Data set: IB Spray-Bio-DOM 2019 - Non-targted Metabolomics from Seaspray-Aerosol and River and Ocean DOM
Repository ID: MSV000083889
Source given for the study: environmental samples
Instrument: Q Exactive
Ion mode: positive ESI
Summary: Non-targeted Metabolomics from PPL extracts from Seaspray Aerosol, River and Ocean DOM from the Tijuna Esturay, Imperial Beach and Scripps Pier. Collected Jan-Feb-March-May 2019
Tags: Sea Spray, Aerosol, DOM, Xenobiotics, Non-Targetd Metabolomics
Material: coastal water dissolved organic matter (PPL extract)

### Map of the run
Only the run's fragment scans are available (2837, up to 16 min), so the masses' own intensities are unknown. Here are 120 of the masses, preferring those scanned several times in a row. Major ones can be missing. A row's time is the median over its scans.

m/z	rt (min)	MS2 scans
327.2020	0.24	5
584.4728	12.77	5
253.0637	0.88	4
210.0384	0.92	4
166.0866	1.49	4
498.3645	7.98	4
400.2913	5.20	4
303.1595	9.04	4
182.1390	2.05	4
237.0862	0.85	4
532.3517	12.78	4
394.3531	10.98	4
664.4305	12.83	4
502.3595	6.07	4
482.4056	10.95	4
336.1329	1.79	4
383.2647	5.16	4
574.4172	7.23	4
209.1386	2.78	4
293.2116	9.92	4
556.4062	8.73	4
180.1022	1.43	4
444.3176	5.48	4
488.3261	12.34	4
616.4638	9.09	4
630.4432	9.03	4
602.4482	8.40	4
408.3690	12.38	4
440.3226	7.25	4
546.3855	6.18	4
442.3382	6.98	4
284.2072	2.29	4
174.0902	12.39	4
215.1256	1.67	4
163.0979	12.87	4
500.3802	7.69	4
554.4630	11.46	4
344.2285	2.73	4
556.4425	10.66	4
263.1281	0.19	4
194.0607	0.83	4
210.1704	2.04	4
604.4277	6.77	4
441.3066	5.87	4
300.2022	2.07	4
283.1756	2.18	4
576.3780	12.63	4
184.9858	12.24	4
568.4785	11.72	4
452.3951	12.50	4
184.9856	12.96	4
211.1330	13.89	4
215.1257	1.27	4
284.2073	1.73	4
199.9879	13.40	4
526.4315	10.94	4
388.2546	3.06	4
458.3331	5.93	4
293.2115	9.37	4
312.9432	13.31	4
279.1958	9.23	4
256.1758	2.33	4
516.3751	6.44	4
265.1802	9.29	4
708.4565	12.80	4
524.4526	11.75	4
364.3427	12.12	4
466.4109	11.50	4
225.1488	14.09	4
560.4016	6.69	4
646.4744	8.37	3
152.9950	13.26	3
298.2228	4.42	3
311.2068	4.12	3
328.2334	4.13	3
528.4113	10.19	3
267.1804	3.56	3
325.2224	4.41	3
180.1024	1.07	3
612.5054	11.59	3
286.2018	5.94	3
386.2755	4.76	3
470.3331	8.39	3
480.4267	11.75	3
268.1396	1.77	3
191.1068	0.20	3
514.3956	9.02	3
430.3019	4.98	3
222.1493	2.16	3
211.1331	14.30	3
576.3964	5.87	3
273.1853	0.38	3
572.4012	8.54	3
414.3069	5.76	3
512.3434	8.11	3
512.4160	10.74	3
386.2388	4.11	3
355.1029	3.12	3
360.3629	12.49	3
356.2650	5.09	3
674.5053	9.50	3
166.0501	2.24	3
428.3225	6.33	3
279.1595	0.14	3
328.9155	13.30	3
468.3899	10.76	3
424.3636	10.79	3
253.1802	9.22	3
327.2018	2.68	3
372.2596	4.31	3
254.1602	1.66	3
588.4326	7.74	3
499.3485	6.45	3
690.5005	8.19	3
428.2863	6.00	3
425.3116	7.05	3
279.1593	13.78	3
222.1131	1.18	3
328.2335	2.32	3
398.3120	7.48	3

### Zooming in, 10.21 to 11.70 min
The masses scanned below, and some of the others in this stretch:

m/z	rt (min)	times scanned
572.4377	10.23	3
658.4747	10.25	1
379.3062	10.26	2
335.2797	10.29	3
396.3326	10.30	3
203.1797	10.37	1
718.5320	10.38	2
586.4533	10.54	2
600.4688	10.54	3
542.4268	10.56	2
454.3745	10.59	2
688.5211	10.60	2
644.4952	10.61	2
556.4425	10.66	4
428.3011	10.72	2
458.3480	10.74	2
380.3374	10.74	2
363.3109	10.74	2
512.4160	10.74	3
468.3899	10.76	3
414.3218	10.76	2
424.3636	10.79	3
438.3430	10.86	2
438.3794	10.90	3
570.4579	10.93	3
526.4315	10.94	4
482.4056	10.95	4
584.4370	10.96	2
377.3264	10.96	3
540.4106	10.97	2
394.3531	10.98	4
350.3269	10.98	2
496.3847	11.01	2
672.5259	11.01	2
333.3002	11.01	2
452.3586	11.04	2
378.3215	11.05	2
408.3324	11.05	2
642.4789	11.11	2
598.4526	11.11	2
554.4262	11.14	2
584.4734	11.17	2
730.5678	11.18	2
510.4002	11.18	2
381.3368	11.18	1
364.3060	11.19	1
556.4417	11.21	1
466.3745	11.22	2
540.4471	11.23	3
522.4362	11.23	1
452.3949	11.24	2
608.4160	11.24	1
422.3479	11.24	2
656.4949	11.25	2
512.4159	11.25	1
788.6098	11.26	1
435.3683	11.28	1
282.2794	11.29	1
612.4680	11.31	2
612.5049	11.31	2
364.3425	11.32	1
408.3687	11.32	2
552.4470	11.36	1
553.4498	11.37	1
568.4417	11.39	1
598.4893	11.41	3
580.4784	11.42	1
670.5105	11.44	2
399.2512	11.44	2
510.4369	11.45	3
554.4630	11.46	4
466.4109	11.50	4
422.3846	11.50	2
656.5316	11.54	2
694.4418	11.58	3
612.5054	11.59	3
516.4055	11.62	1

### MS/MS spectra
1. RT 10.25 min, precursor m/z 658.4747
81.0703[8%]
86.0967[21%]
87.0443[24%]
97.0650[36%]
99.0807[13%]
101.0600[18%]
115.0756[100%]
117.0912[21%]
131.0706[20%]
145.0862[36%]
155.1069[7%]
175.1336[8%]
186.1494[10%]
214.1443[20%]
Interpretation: Best ion formula, uncertain: C32H68NO12+. The call may need more than this one scan. Confidence 0.73.
Assigned peaks: 214.1443 C11H20NO3+; 186.1494 C10H20NO2+; 175.1336 C9H19O3+; 155.1069 C9H15O2+; 145.0862 C7H13O3+; 131.0706 C6H11O3+; 117.0912 C6H13O2+; 115.0756 C6H11O2+; 101.0600 C5H9O2+; 99.0807 C6H11O+; 97.0650 C6H9O+; 87.0443 C4H7O2+; 81.0703 C6H9+

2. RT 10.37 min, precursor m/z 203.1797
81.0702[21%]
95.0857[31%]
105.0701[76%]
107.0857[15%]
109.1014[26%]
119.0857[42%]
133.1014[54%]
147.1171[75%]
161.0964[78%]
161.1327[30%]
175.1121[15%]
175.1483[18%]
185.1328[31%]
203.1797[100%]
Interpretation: Composition C15H23+; not identified further. Confidence 1.00.
Assigned peaks: 203.1797 precursor; 175.1483 C13H19+ (loss of C2H4); 161.1327 C12H17+ (loss of C3H6); 147.1171 C11H15+ (loss of C4H8); 119.0857 C9H11+ (loss of C6H12); 109.1014 C8H13+ (loss of C7H10); 107.0857 C8H11+ (loss of C7H12); 105.0701 C8H9+ (loss of C7H14); 95.0857 C7H11+; 81.0702 C6H9+

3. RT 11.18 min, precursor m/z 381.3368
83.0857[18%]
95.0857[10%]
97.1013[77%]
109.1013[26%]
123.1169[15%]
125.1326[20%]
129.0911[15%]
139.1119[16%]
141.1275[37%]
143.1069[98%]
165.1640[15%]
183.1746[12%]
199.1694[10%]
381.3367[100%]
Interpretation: Best ion formula, uncertain: C24H45O3+. Confidence 0.87.
Assigned peaks: 381.3367 precursor; 199.1694 C12H23O2+; 183.1746 C12H23O+; 165.1640 C12H21+; 143.1069 C8H15O2+; 141.1275 C9H17O+; 139.1119 C9H15O+; 129.0911 C7H13O2+; 125.1326 C9H17+; 123.1169 C9H15+; 109.1013 C8H13+; 97.1013 C7H13+; 95.0857 C7H11+; 83.0857 C6H11+

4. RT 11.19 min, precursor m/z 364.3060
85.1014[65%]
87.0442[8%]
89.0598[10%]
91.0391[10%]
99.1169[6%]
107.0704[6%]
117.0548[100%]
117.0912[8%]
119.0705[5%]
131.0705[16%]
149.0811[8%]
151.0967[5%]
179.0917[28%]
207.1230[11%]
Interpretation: Likely formula C19H38O5 ([M+NH4]+, ion C19H42NO5+). Confidence 0.97.
Ranked candidates for C19H38O5 [M+NH4]+: 0.43 methyl 2-[2-(2-dodecoxyethoxy)ethoxy]acetate, CCCCCCCCCCCCOCCOCCOCC(=O)OC; 0.57 other
Assigned peaks: 207.1230 C9H19O5+; 179.0917 C7H15O5+; 151.0967 C6H15O4+; 149.0811 C6H13O4+; 131.0705 C6H11O3+; 119.0705 C5H11O3+; 117.0912 C6H13O2+; 117.0548 C5H9O3+; 107.0704 C4H11O3+; 99.1169 C7H15+; 91.0391 C3H7O3+; 87.0442 C4H7O2+; 85.1014 C6H13+

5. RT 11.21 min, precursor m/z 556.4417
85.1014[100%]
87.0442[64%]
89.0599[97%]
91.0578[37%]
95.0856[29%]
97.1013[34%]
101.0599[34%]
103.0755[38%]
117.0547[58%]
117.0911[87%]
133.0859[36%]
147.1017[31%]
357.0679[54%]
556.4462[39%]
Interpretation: Best ion formula, uncertain: C28H62NO9+. Confidence 0.55.
Ranked candidates for C28H58O9 [M+NH4]+: 0.49 Octaethylene glycol monododecyl ether, CCCCCCCCCCCCOCCOCCOCCOCCOCCOCCOCCOCCO; 0.51 other
Assigned peaks: 556.4462 precursor; 147.1017 C7H15O3+; 117.0911 C6H13O2+; 117.0547 C5H9O3+; 103.0755 C5H11O2+; 101.0599 C5H9O2+; 97.1013 C7H13+; 95.0856 C7H11+; 89.0599 C4H9O2+; 87.0442 C4H7O2+; 85.1014 C6H13+

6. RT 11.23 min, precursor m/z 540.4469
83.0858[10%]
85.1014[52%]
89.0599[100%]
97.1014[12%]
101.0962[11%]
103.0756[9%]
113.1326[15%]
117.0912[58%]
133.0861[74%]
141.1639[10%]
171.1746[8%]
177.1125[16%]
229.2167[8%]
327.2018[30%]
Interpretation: Tentatively CCCCCCCCCCCCCCOCCOCCOCCOCCOCCOCCOCCO or a related isomer (C28H58O8, [M+NH4]+). Confidence 0.51.
Ranked candidates for C28H58O8 [M+NH4]+: 0.47 CCCCCCCCCCCCCCOCCOCCOCCOCCOCCOCCOCCO; 0.53 other
Assigned peaks: 327.2018 C14H31O8+; 229.2167 C14H29O2+; 171.1746 C11H23O+; 141.1639 C10H21+; 117.0912 C6H13O2+; 113.1326 C8H17+; 103.0756 C5H11O2+; 101.0962 C6H13O+; 97.1014 C7H13+; 85.1014 C6H13+; 83.0858 C6H11+

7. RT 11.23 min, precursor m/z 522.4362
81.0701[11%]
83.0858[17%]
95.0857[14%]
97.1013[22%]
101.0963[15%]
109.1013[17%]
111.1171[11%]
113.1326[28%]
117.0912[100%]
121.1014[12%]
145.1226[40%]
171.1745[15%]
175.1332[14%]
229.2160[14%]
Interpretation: Best ion formula, uncertain: C28H60NO7+. This ion alone may not settle the call. Confidence 0.71.
Assigned peaks: 229.2160 C14H29O2+; 175.1332 C9H19O3+; 171.1745 C11H23O+; 145.1226 C8H17O2+; 121.1014 C9H13+; 117.0912 C6H13O2+; 113.1326 C8H17+; 111.1171 C8H15+; 109.1013 C8H13+; 101.0963 C6H13O+; 97.1013 C7H13+; 95.0857 C7H11+; 83.0858 C6H11+; 81.0701 C6H9+

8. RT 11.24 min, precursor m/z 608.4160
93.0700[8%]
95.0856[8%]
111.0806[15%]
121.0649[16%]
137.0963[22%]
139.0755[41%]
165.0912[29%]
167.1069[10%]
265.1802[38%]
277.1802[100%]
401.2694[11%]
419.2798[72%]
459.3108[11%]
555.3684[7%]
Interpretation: Likely formula C34H54O8 ([M+NH4]+, ion C34H58NO8+). Confidence 0.82.
Assigned peaks: 555.3684 C34H51O6+ (loss of 2 H2O + NH3); 459.3108 C28H43O5+; 419.2798 C25H39O5+; 401.2694 C25H37O4+; 277.1802 C17H25O3+; 265.1802 C16H25O3+; 167.1069 C10H15O2+; 165.0912 C10H13O2+; 139.0755 C8H11O2+; 137.0963 C9H13O+; 121.0649 C8H9O+; 111.0806 C7H11O+; 95.0856 C7H11+; 93.0700 C7H9+

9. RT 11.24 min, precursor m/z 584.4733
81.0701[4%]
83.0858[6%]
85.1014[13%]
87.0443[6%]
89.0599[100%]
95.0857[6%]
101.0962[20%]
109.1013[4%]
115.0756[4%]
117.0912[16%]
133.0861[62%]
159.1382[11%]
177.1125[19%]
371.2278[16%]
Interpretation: Tentatively CCCCCCCCCCCCCCOCCOCCOCCOCCOCCOCCOCCOCCO or a related isomer (C30H62O9, [M+NH4]+). Confidence 0.52. Class: Organooxygen compounds.
Ranked candidates for C30H62O9 [M+NH4]+: 0.43 CCCCCCCCCCCCCCOCCOCCOCCOCCOCCOCCOCCOCCO; 0.57 other
Assigned peaks: 371.2278 C16H35O9+; 177.1125 C8H17O4+; 159.1382 C9H19O2+; 117.0912 C6H13O2+; 115.0756 C6H11O2+; 109.1013 C8H13+; 101.0962 C6H13O+; 95.0857 C7H11+; 89.0599 C4H9O2+; 87.0443 C4H7O2+; 85.1014 C6H13+; 83.0858 C6H11+; 81.0701 C6H9+

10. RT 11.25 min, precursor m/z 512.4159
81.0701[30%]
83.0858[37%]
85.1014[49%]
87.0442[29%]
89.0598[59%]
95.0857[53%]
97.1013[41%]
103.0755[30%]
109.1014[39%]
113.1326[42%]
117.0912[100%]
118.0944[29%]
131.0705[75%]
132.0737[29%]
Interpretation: Best ion formula, uncertain: C26H58NO8+. This ion alone may not settle the call. Confidence 0.70.
Assigned peaks: 131.0705 C6H11O3+; 117.0912 C6H13O2+; 113.1326 C8H17+; 109.1014 C8H13+; 103.0755 C5H11O2+; 97.1013 C7H13+; 95.0857 C7H11+; 89.0598 C4H9O2+; 87.0442 C4H7O2+; 85.1014 C6H13+; 83.0858 C6H11+; 81.0701 C6H9+

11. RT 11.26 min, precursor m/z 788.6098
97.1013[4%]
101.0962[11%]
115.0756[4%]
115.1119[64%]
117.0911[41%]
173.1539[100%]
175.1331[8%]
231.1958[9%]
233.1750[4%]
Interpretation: Likely formula C40H82O13 ([M+NH4]+, ion C40H86NO13+). Confidence 0.88.
Ranked candidates for C40H82O13 [M+NH4]+: 0.49 CCCCOCC(C)OCC(C)OCC(C)OCC(C)OCC(C)OCC(C)OCC(C)OCC(C)OCC(C)OCC(C)OCC(C)OCC(C)O; 0.15 CCCCOC(C)COC(C)COC(C)COC(C)COC(C)COC(C)COC(C)COC(C)COC(C)COC(C)COC(C)COC(C)CO; 0.36 other
Assigned peaks: 231.1958 C13H27O3+; 175.1331 C9H19O3+; 173.1539 C10H21O2+; 117.0911 C6H13O2+; 115.1119 C7H15O+; 115.0756 C6H11O2+; 101.0962 C6H13O+; 97.1013 C7H13+

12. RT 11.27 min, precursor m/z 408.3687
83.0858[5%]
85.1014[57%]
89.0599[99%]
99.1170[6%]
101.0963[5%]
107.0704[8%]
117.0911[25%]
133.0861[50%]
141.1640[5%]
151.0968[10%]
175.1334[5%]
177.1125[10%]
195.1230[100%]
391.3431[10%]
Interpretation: Likely formula C22H46O5 ([M+NH4]+, ion C22H50NO5+). Confidence 0.97.
Ranked candidates for C22H46O5 [M+NH4]+: 0.25 CCCCCCCCCCOCC(C)OCC(C)OCC(C)OCC(C)O; 0.14 2-[2-[2-(2-tetradecoxyethoxy)ethoxy]ethoxy]ethanol, CCCCCCCCCCCCCCOCCOCCOCCOCCO; 0.10 1-[2-[2-[2-(2-butoxyethoxy)ethoxy]ethoxy]ethoxy]decane, CCCCCCCCCCOCCOCCOCCOCCOCCCC; 0.51 other
Assigned peaks: 391.3431 C22H47O5+ (loss of NH3); 195.1230 C8H19O5+; 175.1334 C9H19O3+; 151.0968 C6H15O4+; 141.1640 C10H21+; 117.0911 C6H13O2+; 107.0704 C4H11O3+; 101.0963 C6H13O+; 99.1170 C7H15+; 85.1014 C6H13+; 83.0858 C6H11+

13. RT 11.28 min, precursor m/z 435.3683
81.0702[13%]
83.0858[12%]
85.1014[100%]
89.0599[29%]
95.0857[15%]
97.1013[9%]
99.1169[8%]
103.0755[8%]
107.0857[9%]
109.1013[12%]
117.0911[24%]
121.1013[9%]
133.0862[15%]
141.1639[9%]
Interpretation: Likely formula C24H50O6 ([M+H]+, ion C24H51O6+). Confidence 0.93. Class: Organooxygen compounds.
Ranked candidates for C24H50O6 [M+H]+: 0.16 CCCCCCCCCCCCOCC(C)OCC(C)OCCOCCOCCO; 0.13 CCCCCCCCCCCCCCOCCOCCOCCOCCOCCO; 0.05 CCCCCCCCCCOCC(C)OCC(C)OCC(C)OCC(C)OCCO (in silico); 0.66 other
Assigned peaks: 141.1639 C10H21+; 121.1013 C9H13+; 117.0911 C6H13O2+; 109.1013 C8H13+; 107.0857 C8H11+; 103.0755 C5H11O2+; 99.1169 C7H15+; 97.1013 C7H13+; 95.0857 C7H11+; 85.1014 C6H13+; 83.0858 C6H11+; 81.0702 C6H9+

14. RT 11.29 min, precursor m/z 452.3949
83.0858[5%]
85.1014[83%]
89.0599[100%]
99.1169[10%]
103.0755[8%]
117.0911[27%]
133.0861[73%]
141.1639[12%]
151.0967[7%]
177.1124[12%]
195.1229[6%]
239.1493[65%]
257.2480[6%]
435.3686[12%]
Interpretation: Appears at about the same time as scan 13, and together they fit one molecule, C24H50O6, as [M+H]+ there and [M+NH4]+ here. Tentatively CCCCCCCCCCCCCCOCCOCCOCCOCCOCCO or a related isomer (C24H50O6, [M+NH4]+). Confidence 0.69. Class: Organooxygen compounds.
Assigned peaks: 435.3686 C24H51O6+ (loss of NH3); 239.1493 C10H23O6+; 195.1229 C8H19O5+; 151.0967 C6H15O4+; 141.1639 C10H21+; 117.0911 C6H13O2+; 103.0755 C5H11O2+; 99.1169 C7H15+; 85.1014 C6H13+; 83.0858 C6H11+

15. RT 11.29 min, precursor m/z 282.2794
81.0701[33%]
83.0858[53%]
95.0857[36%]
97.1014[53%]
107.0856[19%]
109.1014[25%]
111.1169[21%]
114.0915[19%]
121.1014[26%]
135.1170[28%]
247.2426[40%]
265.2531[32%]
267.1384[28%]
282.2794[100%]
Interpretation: Tentatively the lipid FA 18:1 amide (C18H35NO, [M+H]+). Confidence 0.63.
Assigned peaks: 282.2794 precursor; 265.2531 C18H33O+ (loss of NH3); 247.2426 C18H31+ (loss of H2O + NH3); 135.1170 C10H15+; 121.1014 C9H13+; 114.0915 C6H12NO+; 111.1169 C8H15+; 109.1014 C8H13+; 107.0856 C8H11+; 97.1014 C7H13+; 95.0857 C7H11+; 83.0858 C6H11+; 81.0701 C6H9+

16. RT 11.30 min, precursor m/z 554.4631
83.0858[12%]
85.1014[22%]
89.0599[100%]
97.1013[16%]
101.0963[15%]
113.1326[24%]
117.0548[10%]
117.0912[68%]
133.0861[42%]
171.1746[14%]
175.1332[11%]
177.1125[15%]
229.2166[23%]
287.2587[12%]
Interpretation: Tentatively CCCCCCCCCCCCCCCOCCOCCOCCOCCOCCOCCOCCO or a related isomer (C29H60O8, [M+NH4]+). Confidence 0.51.
Assigned peaks: 287.2587 C17H35O3+; 229.2166 C14H29O2+; 175.1332 C9H19O3+; 171.1746 C11H23O+; 117.0912 C6H13O2+; 117.0548 C5H9O3+; 113.1326 C8H17+; 101.0963 C6H13O+; 97.1013 C7H13+; 85.1014 C6H13+; 83.0858 C6H11+

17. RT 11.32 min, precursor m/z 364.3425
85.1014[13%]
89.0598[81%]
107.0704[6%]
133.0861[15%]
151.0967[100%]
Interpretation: Tentatively 2-[2-(2-tetradecoxyethoxy)ethoxy]ethanol, CCCCCCCCCCCCCCOCCOCCOCCO or a related isomer (C20H42O4, [M+NH4]+). Confidence 0.53.
Ranked candidates for C20H42O4 [M+NH4]+: 0.45 2-[2-(2-tetradecoxyethoxy)ethoxy]ethanol, CCCCCCCCCCCCCCOCCOCCOCCO; 0.55 other
Assigned peaks: 151.0967 C6H15O4+; 107.0704 C4H11O3+; 85.1014 C6H13+

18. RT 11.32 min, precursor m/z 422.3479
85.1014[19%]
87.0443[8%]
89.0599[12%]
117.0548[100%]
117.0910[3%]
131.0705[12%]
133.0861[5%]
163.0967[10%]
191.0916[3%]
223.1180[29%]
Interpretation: Tentatively methyl 2-[2-[2-(2-tridecoxyethoxy)ethoxy]ethoxy]acetate, CCCCCCCCCCCCCOCCOCCOCCOCC(=O)OC or a related isomer (C22H44O6, [M+NH4]+). Confidence 0.61.
Assigned peaks: 223.1180 C9H19O6+; 163.0967 C7H15O4+; 131.0705 C6H11O3+; 117.0548 C5H9O3+; 87.0443 C4H7O2+; 85.1014 C6H13+

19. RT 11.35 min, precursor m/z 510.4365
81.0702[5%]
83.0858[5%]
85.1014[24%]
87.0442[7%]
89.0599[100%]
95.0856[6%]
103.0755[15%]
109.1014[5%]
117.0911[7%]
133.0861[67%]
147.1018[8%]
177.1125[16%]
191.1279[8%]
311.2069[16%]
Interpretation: Likely formula C27H56O7 ([M+NH4]+, ion C27H60NO7+). This scan alone may not settle the call. Confidence 0.84.
Ranked candidates for C27H56O7 [M+NH4]+: 0.41 CCCCCCCCCCCCCCCOCCOCCOCCOCCOCCOCCO; 0.59 other
Assigned peaks: 311.2069 C14H31O7+; 191.1279 C9H19O4+; 147.1018 C7H15O3+; 117.0911 C6H13O2+; 109.1014 C8H13+; 103.0755 C5H11O2+; 95.0856 C7H11+; 87.0442 C4H7O2+; 85.1014 C6H13+; 83.0858 C6H11+; 81.0702 C6H9+

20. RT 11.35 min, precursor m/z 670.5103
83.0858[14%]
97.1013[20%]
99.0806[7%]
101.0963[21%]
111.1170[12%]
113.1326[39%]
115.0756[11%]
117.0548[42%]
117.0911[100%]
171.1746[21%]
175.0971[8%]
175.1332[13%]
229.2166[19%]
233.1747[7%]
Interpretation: Likely formula C34H68O11 ([M+NH4]+, ion C34H72NO11+). Confidence 0.82.
Assigned peaks: 233.1747 C12H25O4+; 229.2166 C14H29O2+; 175.1332 C9H19O3+; 175.0971 C8H15O4+; 171.1746 C11H23O+; 117.0911 C6H13O2+; 117.0548 C5H9O3+; 115.0756 C6H11O2+; 113.1326 C8H17+; 111.1170 C8H15+; 101.0963 C6H13O+; 99.0806 C6H11O+; 97.1013 C7H13+; 83.0858 C6H11+

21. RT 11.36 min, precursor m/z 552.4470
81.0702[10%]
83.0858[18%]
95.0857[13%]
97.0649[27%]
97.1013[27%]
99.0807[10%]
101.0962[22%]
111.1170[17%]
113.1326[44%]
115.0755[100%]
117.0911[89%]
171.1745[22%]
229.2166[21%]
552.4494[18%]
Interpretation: Likely formula C29H58O8 ([M+NH4]+, ion C29H62NO8+). Confidence 0.82.
Assigned peaks: 552.4494 precursor; 229.2166 C14H29O2+; 171.1745 C11H23O+; 117.0911 C6H13O2+; 115.0755 C6H11O2+; 113.1326 C8H17+; 111.1170 C8H15+; 101.0962 C6H13O+; 99.0807 C6H11O+; 97.1013 C7H13+; 97.0649 C6H9O+; 95.0857 C7H11+; 83.0858 C6H11+; 81.0702 C6H9+

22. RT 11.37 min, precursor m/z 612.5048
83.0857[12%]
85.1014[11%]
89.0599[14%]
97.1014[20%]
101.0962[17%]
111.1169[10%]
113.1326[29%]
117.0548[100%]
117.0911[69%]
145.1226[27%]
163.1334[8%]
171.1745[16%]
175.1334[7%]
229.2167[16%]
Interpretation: Likely formula C32H66O9 ([M+NH4]+, ion C32H70NO9+). Confidence 0.78.
Assigned peaks: 229.2167 C14H29O2+; 175.1334 C9H19O3+; 171.1745 C11H23O+; 163.1334 C8H19O3+; 145.1226 C8H17O2+; 117.0911 C6H13O2+; 117.0548 C5H9O3+; 113.1326 C8H17+; 111.1169 C8H15+; 101.0962 C6H13O+; 97.1014 C7H13+; 85.1014 C6H13+; 83.0857 C6H11+

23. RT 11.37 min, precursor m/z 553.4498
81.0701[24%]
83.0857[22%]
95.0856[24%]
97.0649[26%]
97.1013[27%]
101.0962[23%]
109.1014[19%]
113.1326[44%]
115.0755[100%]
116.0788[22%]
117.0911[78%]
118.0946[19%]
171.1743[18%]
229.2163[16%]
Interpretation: Best ion formula, uncertain: C29H62NO8+. The selected precursor is its M+1 isotope peak. Confidence 0.67.

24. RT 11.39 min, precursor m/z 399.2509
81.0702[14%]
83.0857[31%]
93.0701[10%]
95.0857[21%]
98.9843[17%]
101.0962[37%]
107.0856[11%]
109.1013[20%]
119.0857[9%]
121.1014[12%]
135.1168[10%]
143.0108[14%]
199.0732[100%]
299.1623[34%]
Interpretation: Likely Tri(butoxyethyl)phosphate, CCCCOCCOP(=O)(OCCOCCCC)OCCOCCCC (C18H39O7P, [M+H]+). Confidence 0.85. Class: Organic phosphoric acids and derivatives. This scan alone may not settle the call.
Ranked candidates for C18H39O7P [M+H]+: 0.85 Tri(butoxyethyl)phosphate, CCCCOCCOP(=O)(OCCOCCCC)OCCOCCCC; 0.15 other
Assigned peaks: 299.1623 C12H28O6P+; 199.0732 C6H16O5P+; 143.0108 C2H8O5P+; 135.1168 C10H15+; 121.1014 C9H13+; 119.0857 C9H11+; 109.1013 C8H13+; 107.0856 C8H11+; 101.0962 C6H13O+; 98.9843 H4O4P+; 95.0857 C7H11+; 93.0701 C7H9+; 83.0857 C6H11+; 81.0702 C6H9+

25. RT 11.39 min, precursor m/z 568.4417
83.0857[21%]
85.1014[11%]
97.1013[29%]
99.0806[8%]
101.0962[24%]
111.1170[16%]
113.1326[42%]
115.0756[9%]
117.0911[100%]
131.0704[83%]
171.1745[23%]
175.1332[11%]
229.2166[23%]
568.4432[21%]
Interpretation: Tentatively CCCCCCCCCCCCCCCOCCOCCOCCOCCOCCOCCOCC(=O)O or a related isomer (C29H58O9, [M+NH4]+). Confidence 0.61. Class: Carboxylic acids and derivatives. This scan alone may not settle the call.
Assigned peaks: 568.4432 precursor; 229.2166 C14H29O2+; 175.1332 C9H19O3+; 171.1745 C11H23O+; 131.0704 C6H11O3+; 117.0911 C6H13O2+; 115.0756 C6H11O2+; 113.1326 C8H17+; 111.1170 C8H15+; 101.0962 C6H13O+; 99.0806 C6H11O+; 97.1013 C7H13+; 85.1014 C6H13+; 83.0857 C6H11+

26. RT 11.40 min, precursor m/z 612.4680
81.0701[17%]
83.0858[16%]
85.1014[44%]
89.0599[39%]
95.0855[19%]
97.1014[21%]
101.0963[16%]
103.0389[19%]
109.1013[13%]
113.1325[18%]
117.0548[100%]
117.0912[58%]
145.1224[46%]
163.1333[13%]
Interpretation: Likely formula C31H62O10 ([M+NH4]+, ion C31H66NO10+). This scan alone may not settle the call. Confidence 0.81.
Assigned peaks: 163.1333 C8H19O3+; 145.1224 C8H17O2+; 117.0912 C6H13O2+; 117.0548 C5H9O3+; 113.1325 C8H17+; 109.1013 C8H13+; 103.0389 C4H7O3+; 101.0963 C6H13O+; 97.1014 C7H13+; 95.0855 C7H11+; 89.0599 C4H9O2+; 85.1014 C6H13+; 83.0858 C6H11+; 81.0701 C6H9+

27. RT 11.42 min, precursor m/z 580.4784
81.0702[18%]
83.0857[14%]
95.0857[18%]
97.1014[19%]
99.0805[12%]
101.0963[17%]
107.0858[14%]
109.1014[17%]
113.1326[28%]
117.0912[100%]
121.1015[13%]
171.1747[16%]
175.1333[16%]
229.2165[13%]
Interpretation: Composition C31H66NO8+; not identified further. This ion alone may not settle the call. Confidence 0.91.
Assigned peaks: 229.2165 C14H29O2+; 175.1333 C9H19O3+; 171.1747 C11H23O+; 121.1015 C9H13+; 117.0912 C6H13O2+; 113.1326 C8H17+; 109.1014 C8H13+; 107.0858 C8H11+; 101.0963 C6H13O+; 99.0805 C6H11O+; 97.1014 C7H13+; 95.0857 C7H11+; 83.0857 C6H11+; 81.0702 C6H9+

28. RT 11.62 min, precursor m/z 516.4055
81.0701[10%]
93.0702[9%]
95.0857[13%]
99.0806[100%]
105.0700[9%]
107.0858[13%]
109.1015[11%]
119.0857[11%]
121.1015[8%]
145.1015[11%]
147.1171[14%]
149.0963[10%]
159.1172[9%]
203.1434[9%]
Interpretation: Composition C32H54NO4+; not identified further. Confidence 1.00.
Assigned peaks: 203.1434 C14H19O+; 159.1172 C12H15+; 149.0963 C10H13O+; 147.1171 C11H15+; 145.1015 C11H13+; 121.1015 C9H13+; 119.0857 C9H11+; 109.1015 C8H13+; 107.0858 C8H11+; 105.0700 C8H9+; 99.0806 C6H11O+; 95.0857 C7H11+; 93.0702 C7H9+; 81.0701 C6H9+

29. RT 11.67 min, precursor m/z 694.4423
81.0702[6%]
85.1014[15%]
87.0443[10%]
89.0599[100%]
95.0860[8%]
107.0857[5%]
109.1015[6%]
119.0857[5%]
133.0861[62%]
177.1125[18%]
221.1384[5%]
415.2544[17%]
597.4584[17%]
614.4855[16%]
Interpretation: Likely formula C31H64O13S ([M+NH4]+, ion C31H68NO13S+). Confidence 0.76.
Ranked candidates for C31H64O13S [M+NH4]+: 0.35 CCCCCCCCCCCCCOCCOCCOCCOCCOCCOCCOCCOCCOCCOS(=O)(=O)O; 0.65 other
Assigned peaks: 597.4584 C31H65O10+ (loss of H3NO3S); 415.2544 C18H39O10+; 221.1384 C10H21O5+; 177.1125 C8H17O4+; 119.0857 C9H11+; 109.1015 C8H13+; 107.0857 C8H11+; 95.0860 C7H11+; 89.0599 C4H9O2+; 87.0443 C4H7O2+; 85.1014 C6H13+; 81.0702 C6H9+

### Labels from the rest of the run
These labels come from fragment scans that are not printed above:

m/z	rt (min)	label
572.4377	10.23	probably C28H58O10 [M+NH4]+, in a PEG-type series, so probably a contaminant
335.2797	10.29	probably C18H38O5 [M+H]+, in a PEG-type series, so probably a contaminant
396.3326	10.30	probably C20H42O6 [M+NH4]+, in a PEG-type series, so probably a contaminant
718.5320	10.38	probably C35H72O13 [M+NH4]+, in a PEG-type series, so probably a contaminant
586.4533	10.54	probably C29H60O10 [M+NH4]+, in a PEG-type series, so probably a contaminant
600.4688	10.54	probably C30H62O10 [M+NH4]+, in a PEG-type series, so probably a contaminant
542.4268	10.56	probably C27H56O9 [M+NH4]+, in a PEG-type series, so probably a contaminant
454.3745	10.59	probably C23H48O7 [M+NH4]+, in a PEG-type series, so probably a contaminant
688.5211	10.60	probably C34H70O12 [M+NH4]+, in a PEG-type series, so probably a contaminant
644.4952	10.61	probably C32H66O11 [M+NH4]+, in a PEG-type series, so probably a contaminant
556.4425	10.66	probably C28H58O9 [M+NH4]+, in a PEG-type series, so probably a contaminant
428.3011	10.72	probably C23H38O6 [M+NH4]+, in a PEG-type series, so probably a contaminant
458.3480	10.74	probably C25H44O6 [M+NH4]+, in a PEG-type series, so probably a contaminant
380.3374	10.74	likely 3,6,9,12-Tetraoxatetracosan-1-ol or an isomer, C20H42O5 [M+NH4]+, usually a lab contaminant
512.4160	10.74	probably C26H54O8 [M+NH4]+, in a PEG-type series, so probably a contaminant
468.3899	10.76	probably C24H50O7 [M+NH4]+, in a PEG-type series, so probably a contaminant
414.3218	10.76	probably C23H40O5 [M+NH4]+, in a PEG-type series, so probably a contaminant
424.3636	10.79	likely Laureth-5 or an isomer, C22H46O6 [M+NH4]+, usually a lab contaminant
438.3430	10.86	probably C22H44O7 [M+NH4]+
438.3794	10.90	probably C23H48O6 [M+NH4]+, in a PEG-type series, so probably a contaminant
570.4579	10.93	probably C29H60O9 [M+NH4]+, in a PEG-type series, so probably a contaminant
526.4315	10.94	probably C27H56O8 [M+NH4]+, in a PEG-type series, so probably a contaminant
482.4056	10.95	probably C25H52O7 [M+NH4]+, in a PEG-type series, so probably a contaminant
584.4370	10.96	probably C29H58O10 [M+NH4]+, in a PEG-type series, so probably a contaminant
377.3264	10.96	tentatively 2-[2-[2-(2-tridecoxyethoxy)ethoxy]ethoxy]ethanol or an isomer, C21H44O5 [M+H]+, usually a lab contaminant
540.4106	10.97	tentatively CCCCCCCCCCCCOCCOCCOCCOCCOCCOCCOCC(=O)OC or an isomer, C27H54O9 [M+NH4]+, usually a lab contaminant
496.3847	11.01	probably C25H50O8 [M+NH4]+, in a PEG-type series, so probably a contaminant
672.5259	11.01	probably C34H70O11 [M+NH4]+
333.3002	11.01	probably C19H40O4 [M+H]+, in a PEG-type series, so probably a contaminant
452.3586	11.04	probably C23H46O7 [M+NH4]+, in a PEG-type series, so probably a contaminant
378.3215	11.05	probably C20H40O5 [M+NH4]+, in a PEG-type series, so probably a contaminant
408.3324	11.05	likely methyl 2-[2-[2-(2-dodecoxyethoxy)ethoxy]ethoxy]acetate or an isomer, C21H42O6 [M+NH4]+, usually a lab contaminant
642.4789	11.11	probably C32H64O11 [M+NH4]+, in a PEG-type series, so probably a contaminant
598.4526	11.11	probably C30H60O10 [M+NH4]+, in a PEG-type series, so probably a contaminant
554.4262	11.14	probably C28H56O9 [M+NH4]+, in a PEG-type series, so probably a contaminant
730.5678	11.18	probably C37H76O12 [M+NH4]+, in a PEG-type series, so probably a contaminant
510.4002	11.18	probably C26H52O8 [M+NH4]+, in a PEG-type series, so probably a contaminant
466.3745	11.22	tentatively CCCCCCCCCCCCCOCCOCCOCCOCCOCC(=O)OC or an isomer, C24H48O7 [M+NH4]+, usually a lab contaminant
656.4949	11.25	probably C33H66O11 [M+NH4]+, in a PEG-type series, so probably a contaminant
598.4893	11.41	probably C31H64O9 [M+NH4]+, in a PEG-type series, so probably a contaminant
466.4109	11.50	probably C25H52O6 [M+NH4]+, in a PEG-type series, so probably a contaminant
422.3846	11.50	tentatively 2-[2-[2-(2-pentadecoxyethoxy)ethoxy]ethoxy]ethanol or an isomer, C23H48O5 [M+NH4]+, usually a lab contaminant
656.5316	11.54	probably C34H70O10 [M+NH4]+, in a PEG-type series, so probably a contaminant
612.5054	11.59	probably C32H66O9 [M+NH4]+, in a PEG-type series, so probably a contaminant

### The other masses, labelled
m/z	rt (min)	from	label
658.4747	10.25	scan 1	tentatively C32H68NO12+
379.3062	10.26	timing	probably [M+H]+ of the molecule that gives 396.3326 (C20H42O6), in a PEG-type series, so probably a contaminant
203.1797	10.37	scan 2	C15H23+
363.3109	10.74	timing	probably [M+H]+ of the molecule that gives 380.3374 (likely 3,6,9,12-Tetraoxatetracosan-1-ol or an isomer), usually a lab contaminant
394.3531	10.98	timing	probably [M+NH4]+ of the molecule that gives 377.3264 (C21H44O5), usually a lab contaminant
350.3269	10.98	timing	probably [M+NH4]+ of the molecule that gives 333.3002 (C19H40O4), in a PEG-type series, so probably a contaminant
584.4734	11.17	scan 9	tentatively CCCCCCCCCCCCCCOCCOCCOCCOCCOCCOCCOCCOCCO or an isomer, C30H62O9 [M+NH4]+, usually a lab contaminant
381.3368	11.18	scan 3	tentatively C24H45O3+
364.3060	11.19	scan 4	probably C19H38O5 [M+NH4]+, in a PEG-type series, so probably a contaminant
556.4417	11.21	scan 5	tentatively C28H62NO9+, in a PEG-type series, so probably a contaminant
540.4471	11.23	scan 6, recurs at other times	tentatively CCCCCCCCCCCCCCOCCOCCOCCOCCOCCOCCOCCO or an isomer, C28H58O8 [M+NH4]+, usually a lab contaminant (perhaps background, or a peak's tail)
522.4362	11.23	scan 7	tentatively C28H60NO7+
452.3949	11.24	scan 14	tentatively CCCCCCCCCCCCCCOCCOCCOCCOCCOCCO or an isomer, C24H50O6 [M+NH4]+, usually a lab contaminant
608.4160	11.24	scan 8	probably C34H54O8 [M+NH4]+
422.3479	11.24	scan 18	tentatively methyl 2-[2-[2-(2-tridecoxyethoxy)ethoxy]ethoxy]acetate or an isomer, C22H44O6 [M+NH4]+, usually a lab contaminant
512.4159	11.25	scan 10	tentatively C26H58NO8+, in a PEG-type series, so probably a contaminant
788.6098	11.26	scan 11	probably C40H82O13 [M+NH4]+
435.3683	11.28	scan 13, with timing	probably [M+H]+ of the molecule that gives 452.3949 (tentatively CCCCCCCCCCCCCCOCCOCCOCCOCCOCCO or an isomer), usually a lab contaminant
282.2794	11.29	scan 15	tentatively FA 18:1 amide, C18H35NO [M+H]+, usually a lab contaminant
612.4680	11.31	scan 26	probably C31H62O10 [M+NH4]+, in a PEG-type series, so probably a contaminant
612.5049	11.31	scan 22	probably C32H66O9 [M+NH4]+, in a PEG-type series, so probably a contaminant
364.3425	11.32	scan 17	tentatively 2-[2-(2-tetradecoxyethoxy)ethoxy]ethanol or an isomer, C20H42O4 [M+NH4]+, usually a lab contaminant
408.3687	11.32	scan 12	probably C22H46O5 [M+NH4]+
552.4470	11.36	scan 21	probably C29H58O8 [M+NH4]+
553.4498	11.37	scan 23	perhaps an isotope peak of C29H62NO8+
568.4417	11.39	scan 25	tentatively CCCCCCCCCCCCCCCOCCOCCOCCOCCOCCOCCOCC(=O)O or an isomer, C29H58O9 [M+NH4]+, usually a lab contaminant
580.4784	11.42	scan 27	probably C31H66NO8+
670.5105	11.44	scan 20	probably C34H68O11 [M+NH4]+
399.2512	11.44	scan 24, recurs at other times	likely Tri(butoxyethyl)phosphate, C18H39O7P [M+H]+, usually a lab contaminant (perhaps background, or a peak's tail)
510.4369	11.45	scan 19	probably C27H56O7 [M+NH4]+, in a PEG-type series, so probably a contaminant
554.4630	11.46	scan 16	tentatively CCCCCCCCCCCCCCCOCCOCCOCCOCCOCCOCCOCCO or an isomer, C29H60O8 [M+NH4]+, usually a lab contaminant
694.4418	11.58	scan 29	probably C31H64O13S [M+NH4]+
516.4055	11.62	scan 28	C32H54NO4+

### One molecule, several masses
- At 10.30 min, 2 masses probably come from one molecule, C20H42O6, in a PEG-type series, so probably a contaminant: 396.3326 [M+NH4]+ and 379.3062 [M+H]+.
- At 10.74 min, 2 masses probably come from one molecule, likely 3,6,9,12-Tetraoxatetracosan-1-ol or an isomer (C20H42O5), usually a lab contaminant: 380.3374 [M+NH4]+ and 363.3109 [M+H]+.
- At 10.96 min, 2 masses probably come from one molecule, tentatively 2-[2-[2-(2-tridecoxyethoxy)ethoxy]ethoxy]ethanol or an isomer (C21H44O5), usually a lab contaminant: 377.3264 [M+H]+ and 394.3531 [M+NH4]+.
- At 11.01 min, 2 masses probably come from one molecule, C19H40O4, in a PEG-type series, so probably a contaminant: 333.3002 [M+H]+ and 350.3269 [M+NH4]+.
- At 11.24 min, 2 masses probably come from one molecule, tentatively CCCCCCCCCCCCCCOCCOCCOCCOCCOCCO or an isomer (C24H50O6), usually a lab contaminant: 452.3949 [M+NH4]+ and 435.3683 [M+H]+.